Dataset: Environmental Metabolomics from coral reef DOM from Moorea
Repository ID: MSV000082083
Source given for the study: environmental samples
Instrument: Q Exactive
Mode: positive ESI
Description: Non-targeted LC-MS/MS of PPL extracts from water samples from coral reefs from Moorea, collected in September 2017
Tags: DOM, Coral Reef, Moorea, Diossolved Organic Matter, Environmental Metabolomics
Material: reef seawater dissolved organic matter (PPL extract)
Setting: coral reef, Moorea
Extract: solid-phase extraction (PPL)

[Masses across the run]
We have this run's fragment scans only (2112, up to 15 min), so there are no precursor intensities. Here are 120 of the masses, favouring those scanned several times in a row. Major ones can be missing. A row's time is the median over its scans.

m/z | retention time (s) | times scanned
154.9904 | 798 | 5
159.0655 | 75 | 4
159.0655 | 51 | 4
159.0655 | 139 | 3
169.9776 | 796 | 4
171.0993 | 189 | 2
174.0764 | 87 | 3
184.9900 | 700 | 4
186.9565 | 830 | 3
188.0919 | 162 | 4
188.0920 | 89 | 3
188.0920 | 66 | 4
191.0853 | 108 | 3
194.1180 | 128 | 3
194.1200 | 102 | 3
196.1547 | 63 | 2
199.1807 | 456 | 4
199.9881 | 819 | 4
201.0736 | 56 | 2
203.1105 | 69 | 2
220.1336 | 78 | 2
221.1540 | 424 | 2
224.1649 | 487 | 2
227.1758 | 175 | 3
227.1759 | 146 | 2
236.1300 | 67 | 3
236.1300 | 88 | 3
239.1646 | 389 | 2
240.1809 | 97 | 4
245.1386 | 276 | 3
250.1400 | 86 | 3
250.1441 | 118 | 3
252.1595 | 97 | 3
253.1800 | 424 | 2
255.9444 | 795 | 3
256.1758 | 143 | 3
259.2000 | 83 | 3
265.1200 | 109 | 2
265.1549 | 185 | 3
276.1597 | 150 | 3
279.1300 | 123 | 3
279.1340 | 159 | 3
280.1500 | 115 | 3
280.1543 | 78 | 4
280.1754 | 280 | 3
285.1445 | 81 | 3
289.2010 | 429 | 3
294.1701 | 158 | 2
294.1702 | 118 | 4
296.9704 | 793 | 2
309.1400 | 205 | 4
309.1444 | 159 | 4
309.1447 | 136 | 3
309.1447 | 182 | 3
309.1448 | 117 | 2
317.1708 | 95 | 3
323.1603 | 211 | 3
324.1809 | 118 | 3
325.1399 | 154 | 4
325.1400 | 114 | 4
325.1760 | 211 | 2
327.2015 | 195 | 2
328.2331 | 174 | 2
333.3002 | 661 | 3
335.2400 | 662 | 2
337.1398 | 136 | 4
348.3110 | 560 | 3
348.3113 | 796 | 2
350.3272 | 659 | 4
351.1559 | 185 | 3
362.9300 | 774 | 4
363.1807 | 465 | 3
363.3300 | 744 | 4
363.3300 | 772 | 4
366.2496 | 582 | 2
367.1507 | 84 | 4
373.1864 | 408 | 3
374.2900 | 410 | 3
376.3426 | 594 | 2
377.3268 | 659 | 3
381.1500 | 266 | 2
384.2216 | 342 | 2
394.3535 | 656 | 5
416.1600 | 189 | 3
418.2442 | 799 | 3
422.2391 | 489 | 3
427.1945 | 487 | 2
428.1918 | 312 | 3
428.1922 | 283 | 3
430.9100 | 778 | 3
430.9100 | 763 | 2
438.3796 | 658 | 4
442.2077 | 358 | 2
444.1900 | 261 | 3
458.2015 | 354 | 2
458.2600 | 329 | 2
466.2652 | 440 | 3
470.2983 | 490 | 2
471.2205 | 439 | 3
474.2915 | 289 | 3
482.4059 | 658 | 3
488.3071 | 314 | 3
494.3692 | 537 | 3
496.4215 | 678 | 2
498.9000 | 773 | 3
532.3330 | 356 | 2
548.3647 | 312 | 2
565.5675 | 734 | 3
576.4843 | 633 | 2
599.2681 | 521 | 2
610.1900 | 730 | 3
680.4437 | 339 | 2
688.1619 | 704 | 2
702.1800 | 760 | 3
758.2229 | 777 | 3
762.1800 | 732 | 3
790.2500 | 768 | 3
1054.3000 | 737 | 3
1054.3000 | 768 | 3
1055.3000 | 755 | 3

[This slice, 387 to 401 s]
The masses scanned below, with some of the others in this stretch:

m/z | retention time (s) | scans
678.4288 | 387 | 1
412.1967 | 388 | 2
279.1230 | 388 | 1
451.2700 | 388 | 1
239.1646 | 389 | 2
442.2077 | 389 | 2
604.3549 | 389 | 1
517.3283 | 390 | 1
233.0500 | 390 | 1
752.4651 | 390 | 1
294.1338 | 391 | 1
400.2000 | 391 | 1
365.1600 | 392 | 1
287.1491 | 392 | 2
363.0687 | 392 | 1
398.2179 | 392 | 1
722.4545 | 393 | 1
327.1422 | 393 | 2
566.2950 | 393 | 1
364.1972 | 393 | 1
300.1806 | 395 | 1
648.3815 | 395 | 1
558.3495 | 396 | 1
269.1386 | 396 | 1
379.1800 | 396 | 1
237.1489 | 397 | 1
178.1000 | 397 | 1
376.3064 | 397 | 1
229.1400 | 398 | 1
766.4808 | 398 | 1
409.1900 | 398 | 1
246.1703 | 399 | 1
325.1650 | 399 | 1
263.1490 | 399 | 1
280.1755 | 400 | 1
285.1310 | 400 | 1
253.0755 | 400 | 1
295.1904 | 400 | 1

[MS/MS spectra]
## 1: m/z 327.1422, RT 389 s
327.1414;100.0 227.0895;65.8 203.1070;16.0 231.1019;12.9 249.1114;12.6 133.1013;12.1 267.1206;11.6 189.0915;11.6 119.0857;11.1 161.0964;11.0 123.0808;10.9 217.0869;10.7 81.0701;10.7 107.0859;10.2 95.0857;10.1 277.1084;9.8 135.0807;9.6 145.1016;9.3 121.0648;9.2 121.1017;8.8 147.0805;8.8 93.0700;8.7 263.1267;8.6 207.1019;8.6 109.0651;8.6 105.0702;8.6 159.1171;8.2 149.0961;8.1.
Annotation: Ion C14H24NaO7+, likely [M+Na]+ of C14H24O7; structure open. This ion alone may not settle the call.
Fragment ions:
  327.1414 C14H24NaO7+ (precursor)
  267.1206 C12H20NaO5+ (C2H4O2 lost)
  263.1267 C13H20NaO4+ (CH2O2 + H2O lost)
  231.1019 C14H15O3+
  227.0895 C9H16NaO5+
  217.0869 C13H13O3+
  207.1019 C12H15O3+
  203.1070 C13H15O2+
  189.0915 C12H13O2+
  161.0964 C11H13O+
  159.1171 C12H15+
  149.0961 C10H13O+
  147.0805 C10H11O+
  145.1016 C11H13+
  135.0807 C9H11O+
  133.1013 C10H13+
  123.0808 C8H11O+
  121.1017 C9H13+
  121.0648 C8H9O+
  119.0857 C9H11+
  109.0651 C7H9O+
  107.0859 C8H11+
  105.0702 C8H9+
  95.0857 C7H11+
  93.0700 C7H9+
  81.0701 C6H9+

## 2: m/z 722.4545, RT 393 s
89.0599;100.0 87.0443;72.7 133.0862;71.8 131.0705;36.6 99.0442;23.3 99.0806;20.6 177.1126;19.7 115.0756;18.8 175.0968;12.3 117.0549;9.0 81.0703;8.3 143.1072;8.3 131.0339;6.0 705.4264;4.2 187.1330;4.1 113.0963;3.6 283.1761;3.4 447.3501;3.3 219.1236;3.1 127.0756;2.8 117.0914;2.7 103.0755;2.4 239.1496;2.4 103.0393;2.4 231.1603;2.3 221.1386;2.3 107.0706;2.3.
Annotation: Ion C32H68NO16+, likely [M+NH4]+ of C32H64O16; structure open.
Fragment ions:
  705.4264 C32H65O16+ (NH3 lost)
  187.1330 C10H19O3+
  177.1126 C8H17O4+
  175.0968 C8H15O4+
  143.1072 C8H15O2+
  133.0862 C6H13O3+
  131.0705 C6H11O3+
  131.0339 C5H7O4+
  117.0549 C5H9O3+
  115.0756 C6H11O2+
  99.0806 C6H11O+
  99.0442 C5H7O2+
  89.0599 C4H9O2+
  87.0443 C4H7O2+
  81.0703 C6H9+

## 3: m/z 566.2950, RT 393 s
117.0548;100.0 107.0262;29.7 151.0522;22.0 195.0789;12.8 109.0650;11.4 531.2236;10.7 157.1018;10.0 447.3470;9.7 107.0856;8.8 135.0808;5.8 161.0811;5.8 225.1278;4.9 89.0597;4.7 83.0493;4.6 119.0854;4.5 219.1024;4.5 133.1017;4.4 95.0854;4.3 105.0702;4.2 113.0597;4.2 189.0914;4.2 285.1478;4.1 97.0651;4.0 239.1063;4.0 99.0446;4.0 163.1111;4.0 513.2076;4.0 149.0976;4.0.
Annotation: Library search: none. No confident formula. By mass alone: 161.0811 C7H13O4+, 157.1018 C12H13+, 135.0808 C9H11O+, 117.0548 C5H9O3+, 109.0650 C7H9O+, 107.0856 C8H11+.

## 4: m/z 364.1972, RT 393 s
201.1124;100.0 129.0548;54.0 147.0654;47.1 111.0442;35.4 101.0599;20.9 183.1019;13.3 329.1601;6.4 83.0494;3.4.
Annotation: [M+NH4]+ of C16H26O8; best candidate, uncertain: 6-[4-(5-carboxypentanoyloxy)butoxy]-6-oxohexanoic acid, O=C(O)CCCCC(=O)OCCCCOC(=O)CCCCC(=O)O. Class: Carboxylic acids and derivatives.
Fragment ions:
  329.1601 C16H25O7+ (H2O + NH3 lost)
  201.1124 C10H17O4+
  183.1019 C10H15O3+
  147.0654 C6H11O4+
  129.0548 C6H9O3+
  111.0442 C6H7O2+
  101.0599 C5H9O2+
Candidates for C16H26O8 [M+NH4]+, with the chance of each:
  0.63 6-[4-(5-carboxypentanoyloxy)butoxy]-6-oxohexanoic acid, O=C(O)CCCCC(=O)OCCCCOC(=O)CCCCC(=O)O
  0.15 6-[3-(5-carboxypentanoyloxy)butoxy]-6-oxohexanoic acid, CC(CCOC(=O)CCCCC(=O)O)OC(=O)CCCCC(=O)O
  0.22 not listed

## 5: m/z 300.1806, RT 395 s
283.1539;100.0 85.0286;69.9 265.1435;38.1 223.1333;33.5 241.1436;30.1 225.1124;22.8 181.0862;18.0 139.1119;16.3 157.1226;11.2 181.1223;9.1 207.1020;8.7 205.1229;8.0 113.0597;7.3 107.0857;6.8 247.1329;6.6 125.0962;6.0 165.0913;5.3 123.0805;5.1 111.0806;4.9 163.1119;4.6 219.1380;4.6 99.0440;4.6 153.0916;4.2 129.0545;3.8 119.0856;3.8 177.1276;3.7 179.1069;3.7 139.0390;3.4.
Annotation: Ion C15H26NO5+, likely [M+NH4]+ of C15H22O5; structure open.
Fragment ions:
  283.1539 C15H23O5+ (NH3 lost)
  265.1435 C15H21O4+ (H2O + NH3 lost)
  247.1329 C15H19O3+ (2 H2O + NH3 lost)
  241.1436 C13H21O4+ (C2H5NO lost)
  225.1124 C12H17O4+ (C3H9NO lost)
  223.1333 C13H19O3+ (C2H7NO2 lost)
  219.1380 C14H19O2+
  207.1020 C12H15O3+
  205.1229 C13H17O2+
  181.1223 C11H17O2+
  181.0862 C10H13O3+
  165.0913 C10H13O2+
  163.1119 C11H15O+
  157.1226 C9H17O2+
  153.0916 C9H13O2+
  139.1119 C9H15O+
  125.0962 C8H13O+
  123.0805 C8H11O+
  113.0597 C6H9O2+
  111.0806 C7H11O+
  107.0857 C8H11+
  99.0440 C5H7O2+
  85.0286 C4H5O2+

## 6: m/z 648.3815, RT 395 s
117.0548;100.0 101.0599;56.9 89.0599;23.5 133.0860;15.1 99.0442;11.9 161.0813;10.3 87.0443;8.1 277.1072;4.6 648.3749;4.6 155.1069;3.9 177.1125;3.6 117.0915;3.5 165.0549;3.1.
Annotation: Ion C28H58NO15+, likely [M+NH4]+ of C28H54O15; structure open. Class: Carboxylic acids and derivatives.
Fragment ions:
  648.3749 C28H58NO15+ (precursor)
  277.1072 C15H17O5+
  161.0813 C7H13O4+
  133.0860 C6H13O3+
  117.0548 C5H9O3+
  101.0599 C5H9O2+
  99.0442 C5H7O2+
  89.0599 C4H9O2+
  87.0443 C4H7O2+
Candidates for C28H54O15 [M+NH4]+, with the chance of each:
  0.11 CCOC(=O)CCOCCOCCOCCOCCOCCOCCOCCOCCOCCOCCOCC(=O)OC
  0.07 COC(=O)CCOCCOCCOCCOCCOCCOCCOCCOCCOCCOCCOCCC(=O)OC
  0.06 COC(=O)COCCOCCOCCOCCOCCOCCOCCOCCOCCOCCOCCOCC1CO1 (in silico)
  0.04 CCOC(=O)CCOCCOCCOCCOCCOCCOCCOCCOCCOCCOCCOCCC(=O)O
  0.72 not listed

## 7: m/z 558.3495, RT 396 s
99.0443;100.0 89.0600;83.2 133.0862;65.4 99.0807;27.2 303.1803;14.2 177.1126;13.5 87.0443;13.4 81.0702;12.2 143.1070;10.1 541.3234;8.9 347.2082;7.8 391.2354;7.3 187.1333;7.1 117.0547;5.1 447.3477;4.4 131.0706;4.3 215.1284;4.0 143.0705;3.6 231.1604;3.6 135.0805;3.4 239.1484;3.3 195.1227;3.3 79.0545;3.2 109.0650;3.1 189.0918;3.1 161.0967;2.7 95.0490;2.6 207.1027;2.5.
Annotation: Ion C25H52NO12+, likely [M+NH4]+ of C25H48O12; structure open.
Fragment ions:
  541.3234 C25H49O12+ (NH3 lost)
  303.1803 C15H27O6+
  215.1284 C11H19O4+
  187.1333 C10H19O3+
  177.1126 C8H17O4+
  143.1070 C8H15O2+
  133.0862 C6H13O3+
  131.0706 C6H11O3+
  117.0547 C5H9O3+
  99.0807 C6H11O+
  99.0443 C5H7O2+
  89.0600 C4H9O2+
  87.0443 C4H7O2+
  81.0702 C6H9+

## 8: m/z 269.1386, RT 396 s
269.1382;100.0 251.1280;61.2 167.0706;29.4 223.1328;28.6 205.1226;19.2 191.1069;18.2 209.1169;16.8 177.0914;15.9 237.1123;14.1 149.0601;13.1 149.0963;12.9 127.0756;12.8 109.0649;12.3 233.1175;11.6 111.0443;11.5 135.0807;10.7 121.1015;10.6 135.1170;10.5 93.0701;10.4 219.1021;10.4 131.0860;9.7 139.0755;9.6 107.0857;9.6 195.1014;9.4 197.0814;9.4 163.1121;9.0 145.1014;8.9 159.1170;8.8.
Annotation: The ion is C14H21O5+.
Fragment ions:
  269.1382 C14H21O5+ (precursor)
  251.1280 C14H19O4+ (H2O lost)
  237.1123 C13H17O4+ (CH4O lost)
  233.1175 C14H17O3+ (2 H2O lost)
  223.1328 C13H19O3+ (CH2O2 lost)
  219.1021 C13H15O3+
  209.1169 C12H17O3+ (C2H4O2 lost)
  205.1226 C13H17O2+ (CH2O2 + H2O lost)
  197.0814 C10H13O4+ (C4H8O lost)
  195.1014 C11H15O3+ (C3H6O2 lost)
  191.1069 C12H15O2+ (C2H6O3 lost)
  177.0914 C11H13O2+ (C3H8O3 lost)
  167.0706 C9H11O3+
  163.1121 C11H15O+
  159.1170 C12H15+
  149.0963 C10H13O+
  149.0601 C9H9O2+
  145.1014 C11H13+
  139.0755 C8H11O2+
  135.1170 C10H15+
  135.0807 C9H11O+
  131.0860 C10H11+
  127.0756 C7H11O2+
  121.1015 C9H13+
  111.0443 C6H7O2+
  109.0649 C7H9O+
  107.0857 C8H11+
  93.0701 C7H9+

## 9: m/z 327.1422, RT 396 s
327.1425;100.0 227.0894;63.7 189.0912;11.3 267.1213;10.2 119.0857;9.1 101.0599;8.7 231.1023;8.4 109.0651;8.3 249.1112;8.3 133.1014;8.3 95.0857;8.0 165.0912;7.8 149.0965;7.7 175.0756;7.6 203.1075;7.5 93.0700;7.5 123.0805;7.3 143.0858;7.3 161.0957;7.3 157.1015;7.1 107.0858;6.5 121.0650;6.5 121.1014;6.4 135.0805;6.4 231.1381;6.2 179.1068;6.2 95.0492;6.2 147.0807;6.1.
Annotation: Ion C14H24NaO7+, likely [M+Na]+ of C14H24O7; structure open. This scan alone may not settle the call.
Fragment ions:
  327.1425 C14H24NaO7+ (precursor)
  267.1213 C12H20NaO5+ (C2H4O2 lost)
  231.1023 C14H15O3+
  227.0894 C9H16NaO5+
  203.1075 C13H15O2+
  189.0912 C12H13O2+
  179.1068 C11H15O2+
  175.0756 C11H11O2+
  165.0912 C10H13O2+
  161.0957 C11H13O+
  157.1015 C12H13+
  149.0965 C10H13O+
  147.0807 C10H11O+
  143.0858 C11H11+
  135.0805 C9H11O+
  133.1014 C10H13+
  123.0805 C8H11O+
  121.1014 C9H13+
  121.0650 C8H9O+
  119.0857 C9H11+
  109.0651 C7H9O+
  107.0858 C8H11+
  101.0599 C5H9O2+
  95.0857 C7H11+
  95.0492 C6H7O+
  93.0700 C7H9+

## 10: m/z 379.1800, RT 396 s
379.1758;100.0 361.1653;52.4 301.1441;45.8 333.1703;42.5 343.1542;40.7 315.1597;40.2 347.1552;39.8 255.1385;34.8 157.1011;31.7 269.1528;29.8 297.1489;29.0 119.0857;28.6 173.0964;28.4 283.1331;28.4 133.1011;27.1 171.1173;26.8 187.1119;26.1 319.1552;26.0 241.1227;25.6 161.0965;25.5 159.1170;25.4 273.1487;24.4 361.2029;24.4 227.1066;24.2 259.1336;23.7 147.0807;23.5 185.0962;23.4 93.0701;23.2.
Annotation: Probably not a sample metabolite as such: calcium adduct ion, CaC16H34NO4Cl+.

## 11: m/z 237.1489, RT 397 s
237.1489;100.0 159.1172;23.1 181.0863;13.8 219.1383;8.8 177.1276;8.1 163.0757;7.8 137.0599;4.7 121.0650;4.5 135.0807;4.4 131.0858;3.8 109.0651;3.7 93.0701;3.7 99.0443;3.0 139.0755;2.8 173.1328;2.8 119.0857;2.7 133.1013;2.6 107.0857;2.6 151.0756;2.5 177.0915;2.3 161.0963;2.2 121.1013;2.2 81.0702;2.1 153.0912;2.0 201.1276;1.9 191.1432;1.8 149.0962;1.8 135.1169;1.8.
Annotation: Ion C14H21O3+, likely [M+H]+ of C14H20O3; structure open.
Fragment ions:
  237.1489 C14H21O3+ (precursor)
  219.1383 C14H19O2+ (H2O lost)
  201.1276 C14H17O+ (2 H2O lost)
  191.1432 C13H19O+ (CH2O2 lost)
  181.0863 C10H13O3+ (C4H8 lost)
  177.1276 C12H17O+ (C2H4O2 lost)
  177.0915 C11H13O2+ (C3H8O lost)
  173.1328 C13H17+ (CH2O2 + H2O lost)
  163.0757 C10H11O2+ (C4H10O lost)
  161.0963 C11H13O+ (C3H8O2 lost)
  159.1172 C12H15+ (C2H6O3 lost)
  153.0912 C9H13O2+ (C5H8O lost)
  151.0756 C9H11O2+ (C5H10O lost)
  149.0962 C10H13O+ (C4H8O2 lost)
  139.0755 C8H11O2+ (C6H10O lost)
  137.0599 C8H9O2+
  135.1169 C10H15+
  135.0807 C9H11O+
  133.1013 C10H13+
  131.0858 C10H11+
  121.1013 C9H13+
  121.0650 C8H9O+
  119.0857 C9H11+
  109.0651 C7H9O+
  107.0857 C8H11+
  99.0443 C5H7O2+
  93.0701 C7H9+
  81.0702 C6H9+

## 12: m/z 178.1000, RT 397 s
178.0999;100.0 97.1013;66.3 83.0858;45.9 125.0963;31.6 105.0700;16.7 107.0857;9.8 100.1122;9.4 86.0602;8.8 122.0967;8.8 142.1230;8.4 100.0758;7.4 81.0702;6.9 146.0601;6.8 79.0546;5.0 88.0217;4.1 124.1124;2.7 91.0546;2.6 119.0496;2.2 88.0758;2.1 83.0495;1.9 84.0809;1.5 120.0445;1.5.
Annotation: [M+H]+ of C8H16ClNO; best candidate, uncertain: 8-chlorooctanamide, NC(=O)CCCCCCCCl. Class: Fatty Acyls.
Fragment ions:
  178.0999 C8H17ClNO+ (precursor)
  142.1230 C8H16NO+ (HCl lost)
  124.1124 C8H14N+
  100.1122 C6H14N+ (C2H3ClO lost)
  100.0758 C5H10NO+ (C3H7Cl lost)
  97.1013 C7H13+ (CH4ClNO lost)
  86.0602 C4H8NO+ (C4H9Cl lost)
  83.0858 C6H11+ (C2H6ClNO lost)
  81.0702 C6H9+
  79.0546 C6H7+
Candidates for C8H16ClNO [M+H]+, with the chance of each:
  0.63 8-chlorooctanamide, NC(=O)CCCCCCCCl
  0.37 not listed

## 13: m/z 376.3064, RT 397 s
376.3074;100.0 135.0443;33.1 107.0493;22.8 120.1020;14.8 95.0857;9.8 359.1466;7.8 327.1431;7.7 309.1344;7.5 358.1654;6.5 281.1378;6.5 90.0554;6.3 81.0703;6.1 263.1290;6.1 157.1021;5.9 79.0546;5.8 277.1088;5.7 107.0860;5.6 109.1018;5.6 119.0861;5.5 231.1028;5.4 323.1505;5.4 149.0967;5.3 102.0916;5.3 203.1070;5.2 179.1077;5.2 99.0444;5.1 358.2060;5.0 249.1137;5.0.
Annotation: Best ion formula, uncertain: C20H42NO5+. This scan alone may not settle the call.
Fragment ions:
  376.3074 C20H42NO5+ (precursor)
  179.1077 C11H15O2+
  157.1021 C12H13+
  149.0967 C10H13O+
  135.0443 C8H7O2+
  120.1020 C5H14NO2+
  119.0861 C9H11+
  109.1018 C8H13+
  107.0860 C8H11+
  107.0493 C7H7O+
  102.0916 C5H12NO+
  99.0444 C5H7O2+
  95.0857 C7H11+
  90.0554 C3H8NO2+
  81.0703 C6H9+
  79.0546 C6H7+

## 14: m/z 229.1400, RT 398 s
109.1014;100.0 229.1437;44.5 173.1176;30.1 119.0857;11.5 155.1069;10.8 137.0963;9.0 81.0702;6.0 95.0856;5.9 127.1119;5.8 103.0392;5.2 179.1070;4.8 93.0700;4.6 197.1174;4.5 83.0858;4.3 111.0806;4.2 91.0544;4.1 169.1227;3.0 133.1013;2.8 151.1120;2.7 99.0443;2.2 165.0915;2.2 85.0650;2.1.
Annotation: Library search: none. No confident formula.

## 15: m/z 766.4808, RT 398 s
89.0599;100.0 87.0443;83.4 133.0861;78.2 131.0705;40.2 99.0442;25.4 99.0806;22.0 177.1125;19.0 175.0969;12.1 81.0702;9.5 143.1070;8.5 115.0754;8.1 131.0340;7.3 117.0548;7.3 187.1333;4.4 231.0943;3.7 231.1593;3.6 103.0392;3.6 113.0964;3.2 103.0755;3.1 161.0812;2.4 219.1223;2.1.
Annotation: Ion C34H72NO17+, likely [M+NH4]+ of C34H68O17; structure open.
Fragment ions:
  187.1333 C10H19O3+
  177.1125 C8H17O4+
  175.0969 C8H15O4+
  143.1070 C8H15O2+
  133.0861 C6H13O3+
  131.0705 C6H11O3+
  131.0340 C5H7O4+
  117.0548 C5H9O3+
  115.0754 C6H11O2+
  99.0806 C6H11O+
  99.0442 C5H7O2+
  89.0599 C4H9O2+
  87.0443 C4H7O2+
  81.0702 C6H9+

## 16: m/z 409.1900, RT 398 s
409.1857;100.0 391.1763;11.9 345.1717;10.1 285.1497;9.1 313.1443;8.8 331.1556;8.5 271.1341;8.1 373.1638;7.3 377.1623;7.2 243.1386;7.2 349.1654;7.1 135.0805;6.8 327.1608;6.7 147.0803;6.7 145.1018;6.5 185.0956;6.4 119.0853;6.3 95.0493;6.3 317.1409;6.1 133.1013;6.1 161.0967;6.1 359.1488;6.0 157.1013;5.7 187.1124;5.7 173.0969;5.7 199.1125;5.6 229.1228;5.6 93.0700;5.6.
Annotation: Probably not a sample metabolite as such: calcium adduct ion, CaC17H36NO5Cl+.

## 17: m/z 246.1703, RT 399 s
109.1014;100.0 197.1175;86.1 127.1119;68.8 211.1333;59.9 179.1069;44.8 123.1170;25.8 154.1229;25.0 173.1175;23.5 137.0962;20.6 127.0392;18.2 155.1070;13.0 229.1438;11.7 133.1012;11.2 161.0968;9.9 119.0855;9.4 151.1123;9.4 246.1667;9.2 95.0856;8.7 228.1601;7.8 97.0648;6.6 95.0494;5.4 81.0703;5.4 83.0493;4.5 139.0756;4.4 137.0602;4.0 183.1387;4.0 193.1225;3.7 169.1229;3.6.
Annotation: The ion is C12H24NO4+. Class: Keto acids and derivatives.
Fragment ions:
  229.1438 C12H21O4+ (NH3 lost)
  228.1601 C12H22NO3+ (H2O lost)
  211.1333 C12H19O3+ (H2O + NH3 lost)
  197.1175 C11H17O3+
  183.1387 C11H19O2+ (CH5NO2 lost)
  179.1069 C11H15O2+
  173.1175 C9H17O3+ (C3H7NO lost)
  161.0968 C11H13O+
  155.1070 C9H15O2+ (C3H9NO2 lost)
  154.1229 C9H16NO+ (C3H8O3 lost)
  151.1123 C10H15O+
  137.0962 C9H13O+
  133.1012 C10H13+
  127.1119 C8H15O+
  127.0392 C6H7O3+
  123.1170 C9H15+
  119.0855 C9H11+
  109.1014 C8H13+
  97.0648 C6H9O+
  95.0856 C7H11+
  95.0494 C6H7O+
  83.0493 C5H7O+
  81.0703 C6H9+

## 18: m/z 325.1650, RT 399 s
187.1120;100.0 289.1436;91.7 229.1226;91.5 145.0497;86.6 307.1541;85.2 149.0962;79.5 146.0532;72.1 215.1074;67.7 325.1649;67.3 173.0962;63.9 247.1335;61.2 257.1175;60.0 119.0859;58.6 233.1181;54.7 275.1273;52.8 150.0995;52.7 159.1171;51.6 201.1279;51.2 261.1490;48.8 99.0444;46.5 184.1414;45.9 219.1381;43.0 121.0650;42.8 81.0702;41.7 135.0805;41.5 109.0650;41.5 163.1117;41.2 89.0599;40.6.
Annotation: Ion C17H25O6+, likely [M+H]+ of C17H24O6; structure open.
Fragment ions:
  325.1649 C17H25O6+ (precursor)
  307.1541 C17H23O5+ (H2O lost)
  289.1436 C17H21O4+ (2 H2O lost)
  275.1273 C16H19O4+
  261.1490 C16H21O3+ (CH2O2 + H2O lost)
  257.1175 C16H17O3+
  247.1335 C15H19O3+ (C2H6O3 lost)
  233.1181 C14H17O3+ (C3H8O3 lost)
  229.1226 C15H17O2+
  219.1381 C14H19O2+
  215.1074 C14H15O2+
  201.1279 C14H17O+
  187.1120 C13H15O+
  173.0962 C12H13O+
  163.1117 C11H15O+
  159.1171 C12H15+
  149.0962 C10H13O+
  145.0497 C6H9O4+
  135.0805 C9H11O+
  121.0650 C8H9O+
  119.0859 C9H11+
  109.0650 C7H9O+
  99.0444 C5H7O2+
  89.0599 C4H9O2+
  81.0702 C6H9+

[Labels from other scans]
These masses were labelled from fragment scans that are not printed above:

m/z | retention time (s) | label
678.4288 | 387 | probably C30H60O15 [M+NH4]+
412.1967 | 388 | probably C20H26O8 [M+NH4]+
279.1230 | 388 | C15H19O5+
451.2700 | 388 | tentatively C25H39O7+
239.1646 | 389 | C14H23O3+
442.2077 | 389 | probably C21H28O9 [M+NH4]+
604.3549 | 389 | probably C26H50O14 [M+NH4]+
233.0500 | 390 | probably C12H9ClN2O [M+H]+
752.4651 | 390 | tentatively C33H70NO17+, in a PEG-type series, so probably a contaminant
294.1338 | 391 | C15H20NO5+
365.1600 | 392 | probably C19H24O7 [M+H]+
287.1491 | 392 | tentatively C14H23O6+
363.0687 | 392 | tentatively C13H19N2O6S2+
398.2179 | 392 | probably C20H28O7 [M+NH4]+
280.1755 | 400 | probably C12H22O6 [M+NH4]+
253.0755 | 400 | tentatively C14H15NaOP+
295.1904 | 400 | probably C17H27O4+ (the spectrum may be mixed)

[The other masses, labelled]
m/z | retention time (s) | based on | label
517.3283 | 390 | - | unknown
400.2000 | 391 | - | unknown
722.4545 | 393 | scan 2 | probably C32H64O16 [M+NH4]+
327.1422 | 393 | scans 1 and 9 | probably C14H24O7 [M+Na]+
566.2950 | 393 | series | probably a PEG-type polymer or detergent, in a series with steps of C2H4O
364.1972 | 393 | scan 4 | tentatively 6-[4-(5-carboxypentanoyloxy)butoxy]-6-oxohexanoic acid, C16H26O8 [M+NH4]+, usually a lab contaminant
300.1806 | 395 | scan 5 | probably C15H22O5 [M+NH4]+
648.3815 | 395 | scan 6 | probably C28H54O15 [M+NH4]+
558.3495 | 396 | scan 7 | probably C25H48O12 [M+NH4]+, in a PEG-type series, so probably a contaminant
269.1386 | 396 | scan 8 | C14H21O5+
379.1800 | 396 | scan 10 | probably a calcium adduct ion
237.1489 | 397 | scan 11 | probably C14H20O3 [M+H]+
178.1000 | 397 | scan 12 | tentatively 8-chlorooctanamide, C8H16ClNO [M+H]+
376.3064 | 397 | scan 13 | tentatively C20H42NO5+
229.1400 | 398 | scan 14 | unknown
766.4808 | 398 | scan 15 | probably C34H68O17 [M+NH4]+
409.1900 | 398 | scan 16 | probably a calcium adduct ion
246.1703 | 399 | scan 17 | C12H24NO4+
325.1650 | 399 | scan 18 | probably C17H24O6 [M+H]+
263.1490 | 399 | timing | probably [M+H]+ of the molecule that gives 280.1755 (C12H22O6)
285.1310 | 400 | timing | probably [M+Na]+ of the molecule that gives 280.1755 (C12H22O6)

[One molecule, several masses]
- At 400 s, 3 masses probably come from one molecule, C12H22O6: 280.1755 [M+NH4]+, 263.1490 [M+H]+ and 285.1310 [M+Na]+.